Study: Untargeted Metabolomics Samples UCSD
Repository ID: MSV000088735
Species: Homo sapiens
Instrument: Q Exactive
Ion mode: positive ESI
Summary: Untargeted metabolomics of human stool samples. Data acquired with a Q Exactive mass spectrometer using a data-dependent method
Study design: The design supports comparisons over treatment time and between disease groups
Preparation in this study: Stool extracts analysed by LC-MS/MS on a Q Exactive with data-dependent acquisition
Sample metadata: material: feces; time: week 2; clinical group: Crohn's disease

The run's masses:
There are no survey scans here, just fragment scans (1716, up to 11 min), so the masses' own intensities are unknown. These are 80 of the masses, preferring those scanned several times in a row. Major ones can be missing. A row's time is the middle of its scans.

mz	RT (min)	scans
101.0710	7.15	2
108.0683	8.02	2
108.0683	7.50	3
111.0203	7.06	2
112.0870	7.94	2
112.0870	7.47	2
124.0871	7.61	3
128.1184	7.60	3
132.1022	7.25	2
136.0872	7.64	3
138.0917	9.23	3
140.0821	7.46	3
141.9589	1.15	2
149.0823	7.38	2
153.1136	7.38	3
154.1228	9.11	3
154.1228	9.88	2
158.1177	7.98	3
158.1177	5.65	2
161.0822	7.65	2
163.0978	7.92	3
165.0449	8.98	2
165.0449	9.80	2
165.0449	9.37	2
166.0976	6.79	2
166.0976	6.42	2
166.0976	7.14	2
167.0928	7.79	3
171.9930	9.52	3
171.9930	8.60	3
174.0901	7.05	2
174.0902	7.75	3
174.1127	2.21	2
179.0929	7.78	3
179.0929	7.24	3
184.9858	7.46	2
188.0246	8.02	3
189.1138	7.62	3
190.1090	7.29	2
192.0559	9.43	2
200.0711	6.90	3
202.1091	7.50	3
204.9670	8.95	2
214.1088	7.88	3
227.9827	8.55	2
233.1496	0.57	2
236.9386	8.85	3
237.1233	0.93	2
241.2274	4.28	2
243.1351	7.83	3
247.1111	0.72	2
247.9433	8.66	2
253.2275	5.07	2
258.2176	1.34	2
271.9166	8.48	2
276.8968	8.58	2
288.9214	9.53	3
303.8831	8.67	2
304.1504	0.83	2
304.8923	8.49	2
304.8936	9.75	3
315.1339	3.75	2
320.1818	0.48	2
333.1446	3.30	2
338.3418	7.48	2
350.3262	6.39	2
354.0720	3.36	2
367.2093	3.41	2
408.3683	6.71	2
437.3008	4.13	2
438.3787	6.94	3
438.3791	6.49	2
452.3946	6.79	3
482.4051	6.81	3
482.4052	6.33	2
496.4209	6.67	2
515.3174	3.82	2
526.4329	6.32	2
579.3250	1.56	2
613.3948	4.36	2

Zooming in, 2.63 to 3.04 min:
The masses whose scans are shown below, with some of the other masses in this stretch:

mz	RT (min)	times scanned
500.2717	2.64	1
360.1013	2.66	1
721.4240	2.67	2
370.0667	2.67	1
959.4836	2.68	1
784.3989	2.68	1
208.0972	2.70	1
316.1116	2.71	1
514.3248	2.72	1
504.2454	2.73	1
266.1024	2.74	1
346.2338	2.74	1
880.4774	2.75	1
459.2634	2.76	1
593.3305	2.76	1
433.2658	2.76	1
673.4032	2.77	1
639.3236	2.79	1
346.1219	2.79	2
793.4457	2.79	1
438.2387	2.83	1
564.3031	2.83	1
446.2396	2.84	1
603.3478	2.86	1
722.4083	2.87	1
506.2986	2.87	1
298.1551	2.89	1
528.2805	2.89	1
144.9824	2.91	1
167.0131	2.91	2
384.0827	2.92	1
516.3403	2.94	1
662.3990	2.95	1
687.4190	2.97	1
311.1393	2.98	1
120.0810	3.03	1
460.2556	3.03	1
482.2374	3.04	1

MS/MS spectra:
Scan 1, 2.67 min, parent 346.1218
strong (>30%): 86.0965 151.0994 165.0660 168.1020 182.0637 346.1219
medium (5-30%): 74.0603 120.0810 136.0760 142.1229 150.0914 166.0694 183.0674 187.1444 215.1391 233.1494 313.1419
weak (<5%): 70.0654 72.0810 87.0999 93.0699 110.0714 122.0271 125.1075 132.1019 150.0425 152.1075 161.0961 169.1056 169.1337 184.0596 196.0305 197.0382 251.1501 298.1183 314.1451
Likely formula C17H19N3O3S ([M+H]+, ion C17H20N3O3S+).
Possible structures for C17H19N3O3S [M+H]+ (probability): COc1cc2[nH]c(SCc3ncc(C)c(OC)c3C)nc2cc1O (in silico), p=0.08; COc1ccc2c(c1)N=C(SCc1ncc(C)c(OC)c1C)[NH+]2[O-], p=0.06; COc1ccc2nc(SCc3ncc(C)c(OC)c3C)[nH]c2c1O (in silico), p=0.03; other, p=0.83
Annotated peaks: 346.1219: precursor; 313.1419: C17H19N3O3+•; 182.0637: C9H12NOS+; 168.1020: C9H14NO2+; 165.0660: C8H9N2O2+; 152.1075: C9H14NO+; 151.0994: C9H13NO+•; 150.0914: C9H12NO+; 136.0760: C8H10NO+; 120.0810: C8H10N+; 110.0714: C5H8N3+; 86.0965: C5H12N+; 74.0603: C3H8NO+; 70.0654: C4H8N+

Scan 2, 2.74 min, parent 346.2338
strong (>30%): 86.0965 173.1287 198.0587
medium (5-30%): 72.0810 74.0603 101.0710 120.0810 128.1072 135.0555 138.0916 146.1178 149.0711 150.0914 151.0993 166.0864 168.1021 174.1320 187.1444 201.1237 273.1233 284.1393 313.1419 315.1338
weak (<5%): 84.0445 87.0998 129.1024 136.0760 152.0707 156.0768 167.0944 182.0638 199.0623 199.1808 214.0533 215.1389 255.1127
Ion formula probably C16H32N3O5+.
Annotated peaks: 201.1237: C9H17N2O3+; 187.1444: C9H19N2O2+; 173.1287: C8H17N2O2+; 168.1021: C9H14NO2+; 166.0864: C9H12NO2+; 152.0707: C8H10NO2+; 150.0914: C9H12NO+; 149.0711: C8H9N2O+; 146.1178: C7H16NO2+; 138.0916: C8H12NO+; 136.0760: C8H10NO+; 135.0555: C7H7N2O+; 129.1024: C6H13N2O+; 128.1072: C7H14NO+; 120.0810: C8H10N+; 101.0710: C4H9N2O+; 86.0965: C5H12N+; 74.0603: C3H8NO+; 72.0810: C4H10N+

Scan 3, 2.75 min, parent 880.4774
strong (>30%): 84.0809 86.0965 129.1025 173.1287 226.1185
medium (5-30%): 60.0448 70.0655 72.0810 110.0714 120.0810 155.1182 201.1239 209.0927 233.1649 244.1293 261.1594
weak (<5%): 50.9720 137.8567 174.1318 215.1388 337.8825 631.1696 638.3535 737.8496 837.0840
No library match. No confident formula. Low-mass fragments fit 173.1287 C8H17N2O2+, 155.1182 C8H15N2O+, 129.1025 C6H13N2O+, 120.0810 C8H10N+, 110.0714 C5H8N3+, 86.0965 C5H12N+, 84.0809 C5H10N+, 72.0810 C4H10N+, 70.0655 C4H8N+, 60.0448 C2H6NO+. Often a marker: 110.0714 (histidine immonium), 86.0965 (leucine or isoleucine immonium), 84.0809 (lysine or pipecolate immonium); isomers are possible.

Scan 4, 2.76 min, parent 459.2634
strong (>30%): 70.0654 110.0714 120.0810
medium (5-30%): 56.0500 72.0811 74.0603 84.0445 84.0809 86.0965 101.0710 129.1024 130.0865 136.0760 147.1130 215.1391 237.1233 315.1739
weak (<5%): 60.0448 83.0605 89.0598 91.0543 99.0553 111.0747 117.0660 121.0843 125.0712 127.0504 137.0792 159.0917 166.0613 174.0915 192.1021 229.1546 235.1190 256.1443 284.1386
Likely formula C21H38N4O5S ([M+H]+, ion C21H39N4O5S+). A better scan would help confirm this.
Annotated peaks: 315.1739: C15H27N2O3S+; 237.1233: C12H17N2O3+; 235.1190: C11H15N4O2+; 215.1391: C10H19N2O3+; 147.1130: C6H15N2O2+; 136.0760: C8H10NO+; 130.0865: C6H12NO2+; 129.1024: C6H13N2O+; 125.0712: C6H9N2O+; 120.0810: C8H10N+; 110.0714: C5H8N3+; 101.0710: C4H9N2O+; 86.0965: C5H12N+; 84.0809: C5H10N+; 84.0445: C4H6NO+; 74.0603: C3H8NO+; 72.0811: C4H10N+; 70.0654: C4H8N+; 56.0500: C3H6N+

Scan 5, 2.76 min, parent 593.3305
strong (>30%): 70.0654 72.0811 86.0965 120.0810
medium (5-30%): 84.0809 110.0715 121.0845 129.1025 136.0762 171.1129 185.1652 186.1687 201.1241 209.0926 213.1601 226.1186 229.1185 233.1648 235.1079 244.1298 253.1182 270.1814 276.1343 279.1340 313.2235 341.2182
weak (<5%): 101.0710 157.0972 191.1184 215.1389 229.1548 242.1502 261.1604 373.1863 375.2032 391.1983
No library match. No confident formula. Low-mass fragments fit 171.1129 C8H15N2O2+, 136.0762 C8H10NO+, 129.1025 C6H13N2O+, 120.0810 C8H10N+, 110.0715 C5H8N3+, 86.0965 C5H12N+, 84.0809 C5H10N+, 72.0811 C4H10N+, 70.0654 C4H8N+. Often a marker: 120.0810 (phenylalanine immonium), 86.0965 (leucine or isoleucine immonium), 84.0809 (lysine or pipecolate immonium); isomers are possible.

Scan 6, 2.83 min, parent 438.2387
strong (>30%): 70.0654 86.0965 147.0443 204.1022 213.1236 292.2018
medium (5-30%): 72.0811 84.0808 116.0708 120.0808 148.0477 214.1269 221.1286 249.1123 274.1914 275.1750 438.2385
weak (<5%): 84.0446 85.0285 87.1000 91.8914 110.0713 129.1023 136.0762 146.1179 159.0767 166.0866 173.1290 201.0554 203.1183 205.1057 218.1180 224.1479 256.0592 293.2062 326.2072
[M+H]+ of C25H31N3O4; best candidate, uncertain: Dicoumaroyl Spermidine, O=C(C=Cc1ccc(O)cc1)NCCCCNCCCNC(=O)C=Cc1ccc(O)cc1.
Possible structures for C25H31N3O4 [M+H]+ (probability): Dicoumaroyl Spermidine, O=C(C=Cc1ccc(O)cc1)NCCCCNCCCNC(=O)C=Cc1ccc(O)cc1, p=0.63; O=C1CC(c2ccc(O)cc2)NCCCN(C(=O)C=Cc2ccc(O)cc2)CCCCN1, p=0.05; NCCCNCCCCN(C(=O)C=Cc1ccc(O)cc1)C(=O)C=Cc1ccc(O)cc1, p=0.03; other, p=0.29
Annotated peaks: 438.2385: precursor; 292.2018: C16H26N3O2+; 275.1750: C16H23N2O2+; 274.1914: C16H24N3O+; 249.1123: C14H17O4+; 221.1286: C12H17N2O2+; 213.1236: C10H17N2O3+; 204.1022: C12H14NO2+; 203.1183: C12H15N2O+; 147.0443: C9H7O2+; 136.0762: C8H10NO+; 120.0808: C8H10N+; 116.0708: C5H10NO2+; 86.0965: C5H12N+; 84.0808: C5H10N+; 72.0811: C4H10N+; 70.0654: C4H8N+

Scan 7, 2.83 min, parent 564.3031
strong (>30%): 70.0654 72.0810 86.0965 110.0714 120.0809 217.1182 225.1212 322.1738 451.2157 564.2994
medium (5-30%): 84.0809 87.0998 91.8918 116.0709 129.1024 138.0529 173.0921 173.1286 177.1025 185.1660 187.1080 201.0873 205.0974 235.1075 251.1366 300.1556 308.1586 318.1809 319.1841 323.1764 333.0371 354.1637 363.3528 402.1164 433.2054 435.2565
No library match. No confident formula. Low-mass fragments fit 173.1286 C8H17N2O2+, 173.0921 C7H13N2O3+, 129.1024 C6H13N2O+, 120.0809 C8H10N+, 116.0709 C5H10NO2+, 110.0714 C5H8N3+, 86.0965 C5H12N+, 84.0809 C5H10N+, 72.0810 C4H10N+, 70.0654 C4H8N+. Often a marker: 120.0809 (phenylalanine immonium), 110.0714 (histidine immonium), 86.0965 (leucine or isoleucine immonium); isomers are possible.

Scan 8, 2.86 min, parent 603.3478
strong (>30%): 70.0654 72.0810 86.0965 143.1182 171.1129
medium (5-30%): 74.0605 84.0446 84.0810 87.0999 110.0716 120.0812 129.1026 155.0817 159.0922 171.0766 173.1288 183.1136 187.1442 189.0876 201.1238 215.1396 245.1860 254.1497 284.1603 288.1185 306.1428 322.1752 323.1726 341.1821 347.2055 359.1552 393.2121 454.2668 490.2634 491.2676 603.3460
Likely formula C28H48N6O7 ([M+Na]+, ion C28H48N6NaO7+). A better scan would help confirm this.
Annotated peaks: 603.3460: precursor; 490.2634: C22H37N5NaO6+; 393.2121: C17H30N4NaO5+; 359.1552: C12H24N4NaO7+; 341.1821: C15H25N4O5+; 306.1428: C13H21N3NaO4+; 284.1603: C13H22N3O4+; 254.1497: C12H20N3O3+; 245.1860: C12H25N2O3+; 215.1396: C10H19N2O3+; 201.1238: C9H17N2O3+; 189.0876: C7H13N2O4+; 187.1442: C9H19N2O2+; 183.1136: C9H15N2O2+; 173.1288: C8H17N2O2+; 171.1129: C8H15N2O2+; 171.0766: C7H11N2O3+; 159.0922: C10H11N2+; 155.0817: C7H11N2O2+; 143.1182: C7H15N2O+; 129.1026: C6H13N2O+; 120.0812: C8H10N+; 110.0716: C5H8N3+; 86.0965: C5H12N+; 84.0810: C5H10N+; 84.0446: C4H6NO+; 74.0605: C3H8NO+; 72.0810: C4H10N+; 70.0654: C4H8N+

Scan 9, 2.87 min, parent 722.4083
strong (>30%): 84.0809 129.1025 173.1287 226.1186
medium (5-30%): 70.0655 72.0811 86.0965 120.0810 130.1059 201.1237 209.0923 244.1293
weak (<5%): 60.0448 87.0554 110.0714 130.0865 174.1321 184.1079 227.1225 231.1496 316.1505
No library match. No confident formula. Low-mass fragments fit 173.1287 C8H17N2O2+, 129.1025 C6H13N2O+, 120.0810 C8H10N+, 86.0965 C5H12N+, 84.0809 C5H10N+, 72.0811 C4H10N+, 70.0655 C4H8N+. Often a marker: 120.0810 (phenylalanine immonium), 86.0965 (leucine or isoleucine immonium), 84.0809 (lysine or pipecolate immonium); isomers are possible.

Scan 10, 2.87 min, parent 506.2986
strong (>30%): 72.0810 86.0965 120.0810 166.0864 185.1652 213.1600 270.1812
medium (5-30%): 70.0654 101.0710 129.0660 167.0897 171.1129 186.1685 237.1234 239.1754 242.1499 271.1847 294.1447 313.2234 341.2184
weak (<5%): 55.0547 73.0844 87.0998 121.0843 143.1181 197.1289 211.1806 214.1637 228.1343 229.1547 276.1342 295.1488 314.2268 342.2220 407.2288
Likely formula C25H39N5O6 ([M+H]+, ion C25H40N5O6+).
Annotated peaks: 341.2184: C16H29N4O4+; 313.2234: C15H29N4O3+; 294.1447: C14H20N3O4+; 270.1812: C13H24N3O3+; 242.1499: C11H20N3O3+; 239.1754: C13H23N2O2+; 237.1234: C12H17N2O3+; 229.1547: C11H21N2O3+; 213.1600: C11H21N2O2+; 185.1652: C10H21N2O+; 171.1129: C8H15N2O2+; 166.0864: C9H12NO2+; 129.0660: C5H9N2O2+; 120.0810: C8H10N+; 101.0710: C4H9N2O+; 86.0965: C5H12N+; 72.0810: C4H10N+; 70.0654: C4H8N+

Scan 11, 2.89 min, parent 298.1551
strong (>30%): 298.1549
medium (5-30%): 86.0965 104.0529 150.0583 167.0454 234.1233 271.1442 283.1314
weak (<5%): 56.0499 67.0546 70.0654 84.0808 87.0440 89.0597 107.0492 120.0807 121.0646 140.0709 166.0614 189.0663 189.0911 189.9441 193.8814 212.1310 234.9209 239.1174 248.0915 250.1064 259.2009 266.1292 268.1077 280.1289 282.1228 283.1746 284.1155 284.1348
Likely formula C17H19N3O2 ([M+H]+, ion C17H20N3O2+).
Annotated peaks: 298.1549: precursor; 283.1314: C16H17N3O2+•; 271.1442: C16H19N2O2+ (loss of HCN); 268.1077: C15H14N3O2+ (loss of C2H6); 266.1292: C16H16N3O+ (loss of CH4O); 239.1174: C15H15N2O+ (loss of C2H5NO); 234.1233: C12H16N3O2+ (loss of C5H4); 212.1310: C14H16N2+•; 189.0911: C12H13O2+; 189.0663: C10H9N2O2+; 166.0614: C7H8N3O2+; 140.0709: C7H10NO2+; 121.0646: C8H9O+; 120.0807: C8H10N+; 107.0492: C7H7O+; 87.0440: C4H7O2+; 86.0965: C5H12N+; 84.0808: C5H10N+; 70.0654: C4H8N+; 67.0546: C5H7+; 56.0499: C3H6N+

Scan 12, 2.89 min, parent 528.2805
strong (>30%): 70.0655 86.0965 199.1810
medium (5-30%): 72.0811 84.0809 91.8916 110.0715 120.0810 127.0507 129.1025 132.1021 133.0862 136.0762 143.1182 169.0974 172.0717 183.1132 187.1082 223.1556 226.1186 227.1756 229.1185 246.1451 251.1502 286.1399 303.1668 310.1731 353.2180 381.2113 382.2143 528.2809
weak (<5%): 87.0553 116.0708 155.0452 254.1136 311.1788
Appears at about the same time as scan 10, and the two masses fit one molecule, C25H39N5O6, as [M+H]+ there and [M+Na]+ here. So this ion is probably C25H39N5NaO6+.
Annotated peaks: 528.2809: precursor; 381.2113: C16H30N4NaO5+; 353.2180: C17H29N4O4+; 310.1731: C10H24N5O6+; 303.1668: C12H23N4O5+; 286.1399: C12H20N3O5+; 254.1136: C11H16N3O4+; 246.1451: C10H20N3O4+; 229.1185: C10H17N2O4+; 227.1756: C12H23N2O2+; 226.1186: C10H16N3O3+; 223.1556: C11H19N4O+; 199.1810: C11H23N2O+; 187.1082: C8H15N2O3+; 183.1132: C9H15N2O2+; 172.0717: C6H10N3O3+; 169.0974: C8H13N2O2+; 155.0452: C6H7N2O3+; 143.1182: C7H15N2O+; 136.0762: C8H10NO+; 132.1021: C6H14NO2+; 129.1025: C6H13N2O+; 127.0507: C5H7N2O2+; 120.0810: C8H10N+; 116.0708: C5H10NO2+; 110.0715: C5H8N3+; 87.0553: C3H7N2O+; 86.0965: C5H12N+; 84.0809: C5H10N+; 72.0811: C4H10N+; 70.0655: C4H8N+

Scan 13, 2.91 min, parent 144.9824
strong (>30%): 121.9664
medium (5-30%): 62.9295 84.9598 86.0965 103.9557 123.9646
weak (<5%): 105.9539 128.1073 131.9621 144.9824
Likely inorganic or metal-containing ion.

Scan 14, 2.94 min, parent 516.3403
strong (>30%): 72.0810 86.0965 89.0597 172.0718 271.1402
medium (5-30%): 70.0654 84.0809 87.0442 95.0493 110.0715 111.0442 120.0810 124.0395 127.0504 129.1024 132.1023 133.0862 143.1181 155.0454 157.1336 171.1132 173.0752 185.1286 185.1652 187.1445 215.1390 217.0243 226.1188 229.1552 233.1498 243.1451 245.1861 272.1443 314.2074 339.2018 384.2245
Likely formula C24H45N5O7 ([M+H]+, ion C24H46N5O7+). A better scan would help confirm this.
Annotated peaks: 384.2245: C17H30N5O5+; 314.2074: C15H28N3O4+; 271.1402: C11H19N4O4+; 245.1861: C12H25N2O3+; 243.1451: C10H19N4O3+; 233.1498: C10H21N2O4+; 229.1552: C11H21N2O3+; 226.1188: C10H16N3O3+; 215.1390: C10H19N2O3+; 187.1445: C9H19N2O2+; 185.1652: C10H21N2O+; 185.1286: C9H17N2O2+; 172.0718: C6H10N3O3+; 171.1132: C8H15N2O2+; 157.1336: C8H17N2O+; 155.0454: C6H7N2O3+; 143.1181: C7H15N2O+; 132.1023: C6H14NO2+; 129.1024: C6H13N2O+; 127.0504: C5H7N2O2+; 124.0395: C6H6NO2+; 120.0810: C8H10N+; 111.0442: C6H7O2+; 110.0715: C5H8N3+; 95.0493: C6H7O+; 87.0442: C4H7O2+; 86.0965: C5H12N+; 84.0809: C5H10N+; 72.0810: C4H10N+; 70.0654: C4H8N+

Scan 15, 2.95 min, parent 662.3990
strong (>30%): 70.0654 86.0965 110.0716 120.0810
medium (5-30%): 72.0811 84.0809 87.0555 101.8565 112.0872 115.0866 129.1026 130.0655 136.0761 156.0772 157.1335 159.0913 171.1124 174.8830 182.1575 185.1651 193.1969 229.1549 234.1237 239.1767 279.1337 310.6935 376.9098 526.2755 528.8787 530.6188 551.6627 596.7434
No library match. Ranked ion formulas (unconfirmed): C33H57N3NaO9+, score 0.84. The first would be C33H57N3O9 as [M+Na]+. If C33H57N3NaO9+: assigned product ions: 279.1337 C14H19N2O4+, 234.1237 C12H16N3O2+, 229.1549 C11H21N2O3+, 185.1651 C10H21N2O+, 171.1124 C8H15N2O2+, 159.0913 C10H11N2+, 157.1335 C8H17N2O+, 156.0772 C6H10N3O2+, 136.0761 C8H10NO+, 130.0655 C9H8N+, 129.1026 C6H13N2O+, 120.0810 C8H10N+, 115.0866 C5H11N2O+, 112.0872 C5H10N3+, 110.0716 C5H8N3+, 87.0555 C3H7N2O+, 86.0965 C5H12N+, 84.0809 C5H10N+, 72.0811 C4H10N+, 70.0654 C4H8N+.

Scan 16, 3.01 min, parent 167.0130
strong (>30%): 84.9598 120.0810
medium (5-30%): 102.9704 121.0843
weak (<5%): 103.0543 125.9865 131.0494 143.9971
Reads as calcium adduct ion (CaC5H7N2O2+). A better scan would help confirm this.

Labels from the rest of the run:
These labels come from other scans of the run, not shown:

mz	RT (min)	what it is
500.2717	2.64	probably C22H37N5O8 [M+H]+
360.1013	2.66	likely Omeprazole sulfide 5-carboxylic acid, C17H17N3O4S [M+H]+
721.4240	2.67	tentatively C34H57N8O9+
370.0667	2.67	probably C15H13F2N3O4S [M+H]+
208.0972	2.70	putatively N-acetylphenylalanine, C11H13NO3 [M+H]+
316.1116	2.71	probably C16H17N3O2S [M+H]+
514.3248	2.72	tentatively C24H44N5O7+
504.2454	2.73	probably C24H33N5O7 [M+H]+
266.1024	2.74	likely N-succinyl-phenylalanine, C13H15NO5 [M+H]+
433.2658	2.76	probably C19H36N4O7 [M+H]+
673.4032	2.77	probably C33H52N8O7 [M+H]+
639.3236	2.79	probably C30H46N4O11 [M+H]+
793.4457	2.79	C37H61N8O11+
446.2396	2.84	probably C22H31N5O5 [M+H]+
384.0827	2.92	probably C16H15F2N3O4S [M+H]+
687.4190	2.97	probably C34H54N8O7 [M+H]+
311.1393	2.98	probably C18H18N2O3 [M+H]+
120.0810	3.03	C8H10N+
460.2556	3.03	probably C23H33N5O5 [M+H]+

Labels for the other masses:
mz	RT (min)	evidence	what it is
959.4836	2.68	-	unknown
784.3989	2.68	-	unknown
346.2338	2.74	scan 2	tentatively C16H32N3O5+
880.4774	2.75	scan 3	unknown
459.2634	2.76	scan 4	probably C21H38N4O5S [M+H]+
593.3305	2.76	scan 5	unknown
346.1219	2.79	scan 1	probably C17H19N3O3S [M+H]+
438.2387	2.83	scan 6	tentatively Dicoumaroyl Spermidine, C25H31N3O4 [M+H]+
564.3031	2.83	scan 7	unknown
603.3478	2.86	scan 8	probably C28H48N6O7 [M+Na]+
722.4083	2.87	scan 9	unknown
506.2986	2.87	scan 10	probably C25H39N5O6 [M+H]+
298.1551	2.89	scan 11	probably C17H19N3O2 [M+H]+
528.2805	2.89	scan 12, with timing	probably [M+Na]+ of the molecule that gives 506.2986 (C25H39N5O6)
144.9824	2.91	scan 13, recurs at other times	probably an inorganic or metal-containing ion (perhaps background, or a peak's tail)
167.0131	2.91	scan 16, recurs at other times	probably a calcium adduct ion (perhaps background, or a peak's tail)
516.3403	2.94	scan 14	probably C24H45N5O7 [M+H]+
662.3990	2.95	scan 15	unknown
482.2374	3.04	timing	probably [M+Na]+ of the molecule that gives 460.2556 (C23H33N5O5)

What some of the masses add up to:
- At 2.87 min, 2 masses probably come from one molecule, C25H39N5O6: 506.2986 [M+H]+ and 528.2805 [M+Na]+.
- At 3.03 min, 2 masses probably come from one molecule, C23H33N5O5: 460.2556 [M+H]+ and 482.2374 [M+Na]+.